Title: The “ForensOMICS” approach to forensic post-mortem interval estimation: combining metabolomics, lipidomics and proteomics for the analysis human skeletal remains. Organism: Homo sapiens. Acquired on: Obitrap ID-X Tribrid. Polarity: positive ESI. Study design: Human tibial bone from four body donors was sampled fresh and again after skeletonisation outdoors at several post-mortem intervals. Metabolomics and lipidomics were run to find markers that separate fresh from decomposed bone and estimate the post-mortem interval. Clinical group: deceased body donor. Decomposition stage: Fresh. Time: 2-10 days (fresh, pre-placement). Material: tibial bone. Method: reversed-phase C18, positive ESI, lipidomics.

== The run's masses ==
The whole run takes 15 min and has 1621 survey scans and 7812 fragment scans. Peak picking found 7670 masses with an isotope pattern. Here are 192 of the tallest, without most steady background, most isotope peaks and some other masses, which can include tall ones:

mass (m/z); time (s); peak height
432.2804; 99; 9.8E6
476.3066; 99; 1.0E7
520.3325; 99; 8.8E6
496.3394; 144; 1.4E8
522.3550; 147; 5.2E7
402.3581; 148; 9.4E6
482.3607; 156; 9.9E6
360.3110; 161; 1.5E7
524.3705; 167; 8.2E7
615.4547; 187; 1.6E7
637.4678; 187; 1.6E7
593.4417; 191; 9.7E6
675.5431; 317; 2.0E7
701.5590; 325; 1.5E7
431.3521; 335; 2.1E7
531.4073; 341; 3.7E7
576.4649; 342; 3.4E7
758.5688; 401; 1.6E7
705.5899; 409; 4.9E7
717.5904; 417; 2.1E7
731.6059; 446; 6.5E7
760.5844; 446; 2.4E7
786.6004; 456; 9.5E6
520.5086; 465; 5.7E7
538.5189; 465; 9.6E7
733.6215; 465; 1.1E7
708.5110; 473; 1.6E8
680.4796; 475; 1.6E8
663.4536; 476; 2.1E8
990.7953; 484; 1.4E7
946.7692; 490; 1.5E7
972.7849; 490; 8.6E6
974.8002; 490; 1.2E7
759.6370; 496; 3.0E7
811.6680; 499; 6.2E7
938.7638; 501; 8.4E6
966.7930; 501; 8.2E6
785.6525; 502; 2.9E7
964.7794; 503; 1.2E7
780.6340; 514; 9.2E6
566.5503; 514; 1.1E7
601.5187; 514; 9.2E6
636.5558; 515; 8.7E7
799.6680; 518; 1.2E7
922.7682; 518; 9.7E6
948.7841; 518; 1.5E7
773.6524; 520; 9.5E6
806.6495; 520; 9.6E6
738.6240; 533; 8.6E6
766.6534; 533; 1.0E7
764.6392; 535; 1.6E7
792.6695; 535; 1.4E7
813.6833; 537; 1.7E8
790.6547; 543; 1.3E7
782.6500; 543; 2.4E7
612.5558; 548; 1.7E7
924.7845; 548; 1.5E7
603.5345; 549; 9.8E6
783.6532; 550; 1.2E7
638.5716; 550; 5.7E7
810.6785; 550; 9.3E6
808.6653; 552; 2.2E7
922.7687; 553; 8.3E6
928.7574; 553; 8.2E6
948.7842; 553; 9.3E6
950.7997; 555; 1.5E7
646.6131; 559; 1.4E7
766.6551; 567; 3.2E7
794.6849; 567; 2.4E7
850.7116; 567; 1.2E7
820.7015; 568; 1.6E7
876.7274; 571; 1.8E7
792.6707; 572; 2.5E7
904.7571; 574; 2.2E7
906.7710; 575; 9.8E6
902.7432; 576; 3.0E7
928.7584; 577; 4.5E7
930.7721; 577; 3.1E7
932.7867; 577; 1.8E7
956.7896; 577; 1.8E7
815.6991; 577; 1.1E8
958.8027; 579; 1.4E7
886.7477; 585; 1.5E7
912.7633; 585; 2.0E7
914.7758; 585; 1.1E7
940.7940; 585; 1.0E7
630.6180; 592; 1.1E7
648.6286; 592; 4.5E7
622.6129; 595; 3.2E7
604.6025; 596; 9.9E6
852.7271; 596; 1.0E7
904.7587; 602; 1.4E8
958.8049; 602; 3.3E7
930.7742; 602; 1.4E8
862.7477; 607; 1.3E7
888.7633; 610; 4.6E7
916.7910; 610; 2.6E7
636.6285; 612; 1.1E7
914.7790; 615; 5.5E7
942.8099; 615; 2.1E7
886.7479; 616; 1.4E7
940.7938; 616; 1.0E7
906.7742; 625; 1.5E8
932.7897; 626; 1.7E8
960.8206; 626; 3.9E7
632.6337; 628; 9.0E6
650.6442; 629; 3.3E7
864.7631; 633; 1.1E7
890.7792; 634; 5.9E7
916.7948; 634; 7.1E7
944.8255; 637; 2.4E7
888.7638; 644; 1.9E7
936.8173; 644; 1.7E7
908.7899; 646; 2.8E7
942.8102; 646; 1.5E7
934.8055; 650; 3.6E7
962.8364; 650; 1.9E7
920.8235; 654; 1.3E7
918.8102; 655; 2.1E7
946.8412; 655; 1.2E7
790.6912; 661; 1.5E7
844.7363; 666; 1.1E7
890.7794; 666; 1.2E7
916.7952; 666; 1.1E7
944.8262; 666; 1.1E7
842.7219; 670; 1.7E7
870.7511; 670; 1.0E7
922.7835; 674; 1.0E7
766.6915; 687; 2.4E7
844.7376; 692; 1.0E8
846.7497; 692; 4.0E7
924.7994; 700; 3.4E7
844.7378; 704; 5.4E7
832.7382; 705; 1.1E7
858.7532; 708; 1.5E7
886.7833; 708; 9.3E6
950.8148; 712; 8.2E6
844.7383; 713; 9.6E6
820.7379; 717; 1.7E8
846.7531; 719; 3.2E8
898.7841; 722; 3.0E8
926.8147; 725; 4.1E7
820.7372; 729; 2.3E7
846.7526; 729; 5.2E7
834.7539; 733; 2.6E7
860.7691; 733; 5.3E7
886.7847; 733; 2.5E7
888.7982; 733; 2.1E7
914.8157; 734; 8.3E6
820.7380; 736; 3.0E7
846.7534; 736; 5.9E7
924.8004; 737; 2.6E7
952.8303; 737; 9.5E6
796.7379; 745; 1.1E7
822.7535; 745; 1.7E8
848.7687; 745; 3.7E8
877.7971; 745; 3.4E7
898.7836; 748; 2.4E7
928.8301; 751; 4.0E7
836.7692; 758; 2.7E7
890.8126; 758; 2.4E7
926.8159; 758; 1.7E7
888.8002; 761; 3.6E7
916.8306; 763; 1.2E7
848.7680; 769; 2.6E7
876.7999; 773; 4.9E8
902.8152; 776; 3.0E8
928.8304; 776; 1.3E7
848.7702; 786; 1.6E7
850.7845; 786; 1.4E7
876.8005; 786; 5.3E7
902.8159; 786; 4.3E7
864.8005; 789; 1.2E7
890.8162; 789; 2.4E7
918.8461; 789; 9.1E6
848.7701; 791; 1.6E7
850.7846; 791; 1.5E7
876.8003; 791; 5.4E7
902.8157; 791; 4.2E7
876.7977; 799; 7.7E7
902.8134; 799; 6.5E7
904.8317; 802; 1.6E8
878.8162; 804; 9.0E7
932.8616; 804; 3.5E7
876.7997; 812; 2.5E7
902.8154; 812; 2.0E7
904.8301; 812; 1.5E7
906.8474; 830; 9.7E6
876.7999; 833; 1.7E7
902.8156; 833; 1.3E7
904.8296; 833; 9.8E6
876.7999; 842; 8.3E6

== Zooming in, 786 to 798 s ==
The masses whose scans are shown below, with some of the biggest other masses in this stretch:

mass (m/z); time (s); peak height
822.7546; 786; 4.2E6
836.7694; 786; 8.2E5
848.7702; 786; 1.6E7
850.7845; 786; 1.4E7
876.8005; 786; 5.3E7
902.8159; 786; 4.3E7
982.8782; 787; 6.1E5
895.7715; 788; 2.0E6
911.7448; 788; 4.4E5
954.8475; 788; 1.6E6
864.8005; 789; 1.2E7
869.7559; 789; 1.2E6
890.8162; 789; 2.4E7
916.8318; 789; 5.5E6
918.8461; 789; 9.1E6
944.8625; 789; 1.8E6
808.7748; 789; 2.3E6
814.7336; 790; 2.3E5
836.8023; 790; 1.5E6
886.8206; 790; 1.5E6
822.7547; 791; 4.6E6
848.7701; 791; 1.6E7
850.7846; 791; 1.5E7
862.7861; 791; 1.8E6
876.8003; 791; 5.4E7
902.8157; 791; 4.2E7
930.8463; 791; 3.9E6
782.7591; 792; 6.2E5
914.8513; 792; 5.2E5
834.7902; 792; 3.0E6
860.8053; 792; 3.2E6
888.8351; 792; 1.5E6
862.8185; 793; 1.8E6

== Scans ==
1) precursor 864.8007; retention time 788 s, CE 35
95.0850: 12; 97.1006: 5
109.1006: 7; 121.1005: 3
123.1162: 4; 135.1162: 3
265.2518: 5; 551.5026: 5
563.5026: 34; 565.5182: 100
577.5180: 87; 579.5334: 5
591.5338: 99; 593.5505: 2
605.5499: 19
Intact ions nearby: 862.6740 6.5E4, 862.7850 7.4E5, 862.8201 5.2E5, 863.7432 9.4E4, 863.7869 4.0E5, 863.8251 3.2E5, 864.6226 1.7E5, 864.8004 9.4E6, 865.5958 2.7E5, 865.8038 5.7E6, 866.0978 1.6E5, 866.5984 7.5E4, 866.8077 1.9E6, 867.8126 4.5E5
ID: Level 3: TG 51:1 | C54H102O6 | [M+NH4]+.
Peaks:
  m/z 605.5499 C39H73O4+
  m/z 591.5338 C38H71O4+
  m/z 579.5334 C37H71O4+
  m/z 577.5180 C37H69O4+
  m/z 565.5182 C36H69O4+
  m/z 563.5026 C36H67O4+
  m/z 551.5026 C35H67O4+
  m/z 265.2518 C18H33O+
  m/z 123.1162 C9H15+
  m/z 109.1006 C8H13+
  m/z 97.1006 C7H13+
  m/z 95.0850 C7H11+

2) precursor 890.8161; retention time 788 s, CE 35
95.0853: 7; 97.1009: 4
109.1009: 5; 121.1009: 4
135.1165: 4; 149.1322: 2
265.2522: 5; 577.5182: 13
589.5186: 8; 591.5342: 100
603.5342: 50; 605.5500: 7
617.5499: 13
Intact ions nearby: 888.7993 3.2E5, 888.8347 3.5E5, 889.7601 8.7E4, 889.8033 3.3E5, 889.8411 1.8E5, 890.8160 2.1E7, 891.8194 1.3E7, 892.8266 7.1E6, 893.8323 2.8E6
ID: Lipid: TG 53:2 (C56H104O6, [M+NH4]+).
Peaks:
  m/z 617.5499 C40H73O4+
  m/z 605.5500 C39H73O4+
  m/z 603.5342 C39H71O4+
  m/z 591.5342 C38H71O4+
  m/z 589.5186 C38H69O4+
  m/z 577.5182 C37H69O4+
  m/z 265.2522 C18H33O+
  m/z 109.1009 C8H13+
  m/z 95.0853 C7H11+

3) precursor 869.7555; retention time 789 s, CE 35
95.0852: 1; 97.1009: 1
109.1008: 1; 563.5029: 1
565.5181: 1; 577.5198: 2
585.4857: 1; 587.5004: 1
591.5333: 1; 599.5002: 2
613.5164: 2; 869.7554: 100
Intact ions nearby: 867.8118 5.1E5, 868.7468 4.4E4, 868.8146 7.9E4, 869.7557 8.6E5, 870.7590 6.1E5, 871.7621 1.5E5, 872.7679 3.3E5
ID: Comes out with scan 1, and the two masses fit one molecule, C54H102O6, as [M+NH4]+ there and [M+Na]+ here. The ion is then C54H102NaO6+.
Peaks:
  m/z 869.7554 C54H102NaO6+ (precursor)
  m/z 613.5164 C38H70NaO4+
  m/z 599.5002 C37H68NaO4+
  m/z 591.5333 C38H71O4+
  m/z 585.4857 C36H66NaO4+
  m/z 565.5181 C36H69O4+
  m/z 563.5029 C36H67O4+
  m/z 109.1008 C8H13+
  m/z 97.1009 C7H13+
  m/z 95.0852 C7H11+

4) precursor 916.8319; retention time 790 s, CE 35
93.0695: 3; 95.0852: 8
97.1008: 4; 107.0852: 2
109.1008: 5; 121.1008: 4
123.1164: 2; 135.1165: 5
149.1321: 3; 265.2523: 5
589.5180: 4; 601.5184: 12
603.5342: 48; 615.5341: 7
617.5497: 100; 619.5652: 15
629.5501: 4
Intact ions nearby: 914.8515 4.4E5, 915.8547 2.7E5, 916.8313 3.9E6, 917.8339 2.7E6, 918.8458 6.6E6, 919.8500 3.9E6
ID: triacylglycerol; TG 55:3; C58H106O6; [M+NH4]+.
Peaks:
  m/z 629.5501 C41H73O4+
  m/z 619.5652 C40H75O4+
  m/z 617.5497 C40H73O4+
  m/z 615.5341 C40H71O4+
  m/z 603.5342 C39H71O4+
  m/z 601.5184 C39H69O4+
  m/z 589.5180 C38H69O4+
  m/z 265.2523 C18H33O+
  m/z 135.1165 C10H15+
  m/z 109.1008 C8H13+
  m/z 95.0852 C7H11+

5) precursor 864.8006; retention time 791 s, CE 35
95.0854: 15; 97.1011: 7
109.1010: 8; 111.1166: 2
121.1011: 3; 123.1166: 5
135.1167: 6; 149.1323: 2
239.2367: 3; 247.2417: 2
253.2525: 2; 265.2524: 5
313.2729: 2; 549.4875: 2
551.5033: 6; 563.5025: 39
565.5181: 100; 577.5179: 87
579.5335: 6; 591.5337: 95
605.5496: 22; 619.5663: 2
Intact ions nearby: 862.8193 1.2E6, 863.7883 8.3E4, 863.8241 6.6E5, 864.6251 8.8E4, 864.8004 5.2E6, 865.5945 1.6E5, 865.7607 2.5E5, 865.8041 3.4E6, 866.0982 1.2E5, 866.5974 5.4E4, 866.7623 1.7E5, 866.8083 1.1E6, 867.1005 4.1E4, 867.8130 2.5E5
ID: [M+NH4]+ of TG 51:1, C54H102O6 (rule-based lipid annotation).
Peaks:
  m/z 605.5496 C39H73O4+
  m/z 591.5337 C38H71O4+
  m/z 579.5335 C37H71O4+
  m/z 577.5179 C37H69O4+
  m/z 565.5181 C36H69O4+
  m/z 563.5025 C36H67O4+
  m/z 551.5033 C35H67O4+
  m/z 265.2524 C18H33O+
  m/z 135.1167 C10H15+
  m/z 123.1166 C9H15+
  m/z 109.1010 C8H13+
  m/z 97.1011 C7H13+
  m/z 95.0854 C7H11+

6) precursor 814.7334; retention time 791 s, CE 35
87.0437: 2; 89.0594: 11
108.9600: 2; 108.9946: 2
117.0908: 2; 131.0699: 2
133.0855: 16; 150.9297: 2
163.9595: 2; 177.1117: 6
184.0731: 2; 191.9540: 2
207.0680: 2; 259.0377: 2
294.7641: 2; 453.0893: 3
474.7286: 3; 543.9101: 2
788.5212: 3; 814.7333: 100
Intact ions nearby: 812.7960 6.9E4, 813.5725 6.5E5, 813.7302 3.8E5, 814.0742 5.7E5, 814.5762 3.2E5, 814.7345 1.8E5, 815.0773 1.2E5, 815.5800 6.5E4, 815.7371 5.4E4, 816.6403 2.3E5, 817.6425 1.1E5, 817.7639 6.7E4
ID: Low-mass fragments fit 133.0855 C6H13O3+, 131.0699 C6H11O3+, 117.0908 C6H13O2+, 89.0594 C4H9O2+, 87.0437 C4H7O2+. Possible markers: 133.0855 (polyethylene glycol unit), 89.0594 (polyethylene glycol unit). The spectrum may be mixed.

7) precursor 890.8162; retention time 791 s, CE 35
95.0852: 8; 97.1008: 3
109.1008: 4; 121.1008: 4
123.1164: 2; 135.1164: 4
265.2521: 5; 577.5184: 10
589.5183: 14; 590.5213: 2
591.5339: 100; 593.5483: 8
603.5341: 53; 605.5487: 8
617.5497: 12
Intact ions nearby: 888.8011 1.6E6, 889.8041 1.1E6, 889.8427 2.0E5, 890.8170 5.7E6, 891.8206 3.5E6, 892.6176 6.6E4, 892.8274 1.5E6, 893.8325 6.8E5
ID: [M+NH4]+ of TG 53:2, C56H104O6 (rule-based lipid annotation).
Peaks:
  m/z 617.5497 C40H73O4+
  m/z 605.5487 C39H73O4+
  m/z 603.5341 C39H71O4+
  m/z 593.5483 C38H73O4+
  m/z 591.5339 C38H71O4+
  m/z 589.5183 C38H69O4+
  m/z 577.5184 C37H69O4+
  m/z 265.2521 C18H33O+
  m/z 121.1008 C9H13+
  m/z 109.1008 C8H13+
  m/z 95.0852 C7H11+

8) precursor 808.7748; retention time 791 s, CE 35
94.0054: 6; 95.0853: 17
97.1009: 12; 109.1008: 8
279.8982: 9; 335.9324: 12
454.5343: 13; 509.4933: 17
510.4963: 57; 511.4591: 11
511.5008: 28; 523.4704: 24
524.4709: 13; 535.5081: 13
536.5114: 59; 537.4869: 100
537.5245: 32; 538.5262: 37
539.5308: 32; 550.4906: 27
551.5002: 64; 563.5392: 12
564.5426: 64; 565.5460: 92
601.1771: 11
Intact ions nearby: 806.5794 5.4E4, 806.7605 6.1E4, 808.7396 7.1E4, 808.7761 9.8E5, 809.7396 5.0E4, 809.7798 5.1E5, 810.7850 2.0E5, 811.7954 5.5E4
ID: Likely formula C51H98O5 ([M+NH4]+, ion C51H102NO5+).

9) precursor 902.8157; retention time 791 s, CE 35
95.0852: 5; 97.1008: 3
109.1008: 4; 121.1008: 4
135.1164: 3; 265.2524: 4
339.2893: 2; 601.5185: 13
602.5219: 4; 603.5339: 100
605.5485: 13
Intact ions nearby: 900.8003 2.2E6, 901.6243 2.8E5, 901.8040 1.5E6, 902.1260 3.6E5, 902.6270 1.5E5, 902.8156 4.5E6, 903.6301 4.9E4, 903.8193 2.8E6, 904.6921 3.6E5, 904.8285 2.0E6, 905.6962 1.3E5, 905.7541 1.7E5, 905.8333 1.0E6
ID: [M+NH4]+ of TG 54:3, C57H104O6 (rule-based lipid annotation).
Peaks:
  m/z 605.5485 C39H73O4+
  m/z 603.5339 C39H71O4+
  m/z 601.5185 C39H69O4+
  m/z 265.2524 C18H33O+
  m/z 95.0852 C7H11+

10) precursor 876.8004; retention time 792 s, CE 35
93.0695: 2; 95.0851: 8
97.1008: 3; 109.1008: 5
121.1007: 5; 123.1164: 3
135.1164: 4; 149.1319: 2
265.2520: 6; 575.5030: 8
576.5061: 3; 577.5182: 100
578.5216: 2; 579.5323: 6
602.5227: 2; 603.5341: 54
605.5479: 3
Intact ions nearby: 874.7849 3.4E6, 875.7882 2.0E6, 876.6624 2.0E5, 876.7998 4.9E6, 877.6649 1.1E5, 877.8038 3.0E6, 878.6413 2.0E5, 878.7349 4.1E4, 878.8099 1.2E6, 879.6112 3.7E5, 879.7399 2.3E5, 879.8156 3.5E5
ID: triacylglycerol; TG 52:2; C55H102O6; [M+NH4]+.
Peaks:
  m/z 603.5341 C39H71O4+
  m/z 579.5323 C37H71O4+
  m/z 577.5182 C37H69O4+
  m/z 575.5030 C37H67O4+
  m/z 265.2520 C18H33O+
  m/z 121.1007 C9H13+
  m/z 109.1008 C8H13+
  m/z 95.0851 C7H11+

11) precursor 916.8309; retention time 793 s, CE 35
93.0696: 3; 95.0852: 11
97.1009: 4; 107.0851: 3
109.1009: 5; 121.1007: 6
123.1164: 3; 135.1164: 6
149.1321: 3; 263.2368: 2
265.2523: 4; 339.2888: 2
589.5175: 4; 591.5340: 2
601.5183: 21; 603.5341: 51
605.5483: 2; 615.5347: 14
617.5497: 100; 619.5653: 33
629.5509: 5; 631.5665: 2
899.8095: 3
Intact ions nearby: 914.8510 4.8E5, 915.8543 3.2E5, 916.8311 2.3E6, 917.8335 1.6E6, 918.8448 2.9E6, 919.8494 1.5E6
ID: Level 3: TG 55:3 | C58H106O6 | [M+NH4]+.
Peaks:
  m/z 629.5509 C41H73O4+
  m/z 619.5653 C40H75O4+
  m/z 617.5497 C40H73O4+
  m/z 615.5347 C40H71O4+
  m/z 603.5341 C39H71O4+
  m/z 601.5183 C39H69O4+
  m/z 135.1164 C10H15+
  m/z 121.1007 C9H13+
  m/z 109.1009 C8H13+
  m/z 97.1009 C7H13+
  m/z 95.0852 C7H11+

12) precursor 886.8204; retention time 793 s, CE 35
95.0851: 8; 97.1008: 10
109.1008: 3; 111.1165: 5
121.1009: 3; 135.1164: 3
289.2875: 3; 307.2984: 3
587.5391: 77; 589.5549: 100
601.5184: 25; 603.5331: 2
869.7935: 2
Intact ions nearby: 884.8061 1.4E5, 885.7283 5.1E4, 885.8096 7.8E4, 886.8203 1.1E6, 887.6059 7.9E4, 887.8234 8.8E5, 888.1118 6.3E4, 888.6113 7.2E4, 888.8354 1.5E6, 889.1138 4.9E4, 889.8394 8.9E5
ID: Best ion formula, uncertain: C57H108NO5+.
Peaks:
  m/z 601.5184 C39H69O4+
  m/z 589.5549 C39H73O3+
  m/z 587.5391 C39H71O3+
  m/z 111.1165 C8H15+
  m/z 97.1008 C7H13+
  m/z 95.0851 C7H11+

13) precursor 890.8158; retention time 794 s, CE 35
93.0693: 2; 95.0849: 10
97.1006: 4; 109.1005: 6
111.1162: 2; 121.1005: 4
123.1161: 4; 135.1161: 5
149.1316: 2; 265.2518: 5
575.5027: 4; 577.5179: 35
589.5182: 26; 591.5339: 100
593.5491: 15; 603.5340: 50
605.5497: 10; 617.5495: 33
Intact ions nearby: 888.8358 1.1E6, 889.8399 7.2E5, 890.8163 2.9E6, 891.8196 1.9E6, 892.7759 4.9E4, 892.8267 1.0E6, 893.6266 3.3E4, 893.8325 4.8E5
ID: triacylglycerol; TG 53:2; C56H104O6; [M+NH4]+. Only the total of carbons and double bonds is known.
Peaks:
  m/z 617.5495 C40H73O4+
  m/z 605.5497 C39H73O4+
  m/z 603.5340 C39H71O4+
  m/z 593.5491 C38H73O4+
  m/z 591.5339 C38H71O4+
  m/z 589.5182 C38H69O4+
  m/z 577.5179 C37H69O4+
  m/z 265.2518 C18H33O+
  m/z 135.1161 C10H15+
  m/z 121.1005 C9H13+
  m/z 109.1005 C8H13+
  m/z 97.1006 C7H13+
  m/z 95.0849 C7H11+

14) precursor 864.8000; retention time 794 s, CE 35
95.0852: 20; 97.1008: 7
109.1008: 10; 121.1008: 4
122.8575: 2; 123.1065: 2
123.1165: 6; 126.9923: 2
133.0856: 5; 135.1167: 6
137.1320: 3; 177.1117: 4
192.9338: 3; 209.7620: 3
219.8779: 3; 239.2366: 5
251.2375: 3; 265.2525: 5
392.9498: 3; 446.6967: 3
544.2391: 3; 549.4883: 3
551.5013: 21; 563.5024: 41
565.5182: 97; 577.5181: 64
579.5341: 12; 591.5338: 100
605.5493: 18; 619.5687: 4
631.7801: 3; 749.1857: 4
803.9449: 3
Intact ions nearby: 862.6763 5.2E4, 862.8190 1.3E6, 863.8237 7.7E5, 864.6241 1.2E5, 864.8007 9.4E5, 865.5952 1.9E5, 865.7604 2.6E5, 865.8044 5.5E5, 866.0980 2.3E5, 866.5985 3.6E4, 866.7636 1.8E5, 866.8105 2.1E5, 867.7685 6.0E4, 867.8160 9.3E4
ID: Level 3: TG 51:1 | C54H102O6 | [M+NH4]+.
Peaks:
  m/z 605.5493 C39H73O4+
  m/z 591.5338 C38H71O4+
  m/z 579.5341 C37H71O4+
  m/z 577.5181 C37H69O4+
  m/z 565.5182 C36H69O4+
  m/z 563.5024 C36H67O4+
  m/z 551.5013 C35H67O4+
  m/z 265.2525 C18H33O+
  m/z 239.2366 C16H31O+
  m/z 135.1167 C10H15+
  m/z 123.1165 C9H15+
  m/z 109.1008 C8H13+
  m/z 97.1008 C7H13+
  m/z 95.0852 C7H11+

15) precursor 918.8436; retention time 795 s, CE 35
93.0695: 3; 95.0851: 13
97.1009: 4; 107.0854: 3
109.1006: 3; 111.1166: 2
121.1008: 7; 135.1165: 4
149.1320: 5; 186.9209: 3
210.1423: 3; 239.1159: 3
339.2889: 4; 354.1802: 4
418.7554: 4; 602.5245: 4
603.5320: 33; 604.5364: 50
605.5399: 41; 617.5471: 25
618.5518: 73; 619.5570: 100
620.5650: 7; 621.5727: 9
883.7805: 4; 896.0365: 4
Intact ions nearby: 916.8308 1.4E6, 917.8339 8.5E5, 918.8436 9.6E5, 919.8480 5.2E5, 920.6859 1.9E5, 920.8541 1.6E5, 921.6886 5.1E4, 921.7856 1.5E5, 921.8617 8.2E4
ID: Ion formula C58H112NO6+; adduct and structure open.

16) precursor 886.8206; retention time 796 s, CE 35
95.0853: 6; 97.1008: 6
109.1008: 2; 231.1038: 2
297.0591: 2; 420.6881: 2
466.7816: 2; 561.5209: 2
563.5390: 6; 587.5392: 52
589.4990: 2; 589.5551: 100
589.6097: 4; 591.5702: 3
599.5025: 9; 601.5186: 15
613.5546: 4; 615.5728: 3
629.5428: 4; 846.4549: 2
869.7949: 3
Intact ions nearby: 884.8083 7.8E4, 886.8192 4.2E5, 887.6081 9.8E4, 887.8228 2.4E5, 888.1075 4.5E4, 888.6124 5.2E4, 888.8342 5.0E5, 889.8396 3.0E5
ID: Best ion formula, uncertain: C57H108NO5+.
Peaks:
  m/z 601.5186 C39H69O4+
  m/z 589.5551 C39H73O3+
  m/z 587.5392 C39H71O3+
  m/z 563.5390 C37H71O3+
  m/z 97.1008 C7H13+
  m/z 95.0853 C7H11+

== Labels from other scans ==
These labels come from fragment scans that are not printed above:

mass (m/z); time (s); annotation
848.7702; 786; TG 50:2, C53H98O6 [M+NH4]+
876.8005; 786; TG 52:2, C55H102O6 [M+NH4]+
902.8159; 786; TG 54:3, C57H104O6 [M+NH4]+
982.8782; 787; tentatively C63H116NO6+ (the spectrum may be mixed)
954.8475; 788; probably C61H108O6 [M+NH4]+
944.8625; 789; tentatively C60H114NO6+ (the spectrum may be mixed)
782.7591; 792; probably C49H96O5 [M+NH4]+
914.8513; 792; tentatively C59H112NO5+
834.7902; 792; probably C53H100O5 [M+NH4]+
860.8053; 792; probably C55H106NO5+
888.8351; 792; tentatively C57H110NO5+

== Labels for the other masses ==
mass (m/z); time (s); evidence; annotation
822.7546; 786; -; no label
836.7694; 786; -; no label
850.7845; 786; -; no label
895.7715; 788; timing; probably [M+Na]+ of the molecule that gives 890.8162 (TG 53:2)
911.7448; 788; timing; probably [M+K]+ of the molecule that gives 890.8162 (TG 53:2)
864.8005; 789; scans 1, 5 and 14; TG 51:1, C54H102O6 [M+NH4]+
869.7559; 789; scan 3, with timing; probably [M+Na]+ of the molecule that gives 864.8005 (TG 51:1)
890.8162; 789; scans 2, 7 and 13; TG 53:2, C56H104O6 [M+NH4]+
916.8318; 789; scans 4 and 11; TG 55:3, C58H106O6 [M+NH4]+
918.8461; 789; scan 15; probably C58H112NO6+
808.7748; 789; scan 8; probably C51H98O5 [M+NH4]+
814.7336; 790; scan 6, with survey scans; probably an isotope peak of 813.7302
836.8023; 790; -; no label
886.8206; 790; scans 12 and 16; tentatively C57H108NO5+
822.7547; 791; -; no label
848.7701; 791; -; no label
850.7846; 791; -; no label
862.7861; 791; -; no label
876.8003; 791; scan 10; TG 52:2, C55H102O6 [M+NH4]+
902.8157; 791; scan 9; TG 54:3, C57H104O6 [M+NH4]+
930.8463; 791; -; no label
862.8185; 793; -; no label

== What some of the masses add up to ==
- At 789 s, 3 masses probably come from one molecule, TG 53:2 (C56H104O6): 890.8162 [M+NH4]+, 895.7715 [M+Na]+ and 911.7448 [M+K]+.
- At 789 s, 2 masses probably come from one molecule, TG 51:1 (C54H102O6): 864.8005 [M+NH4]+ and 869.7559 [M+Na]+.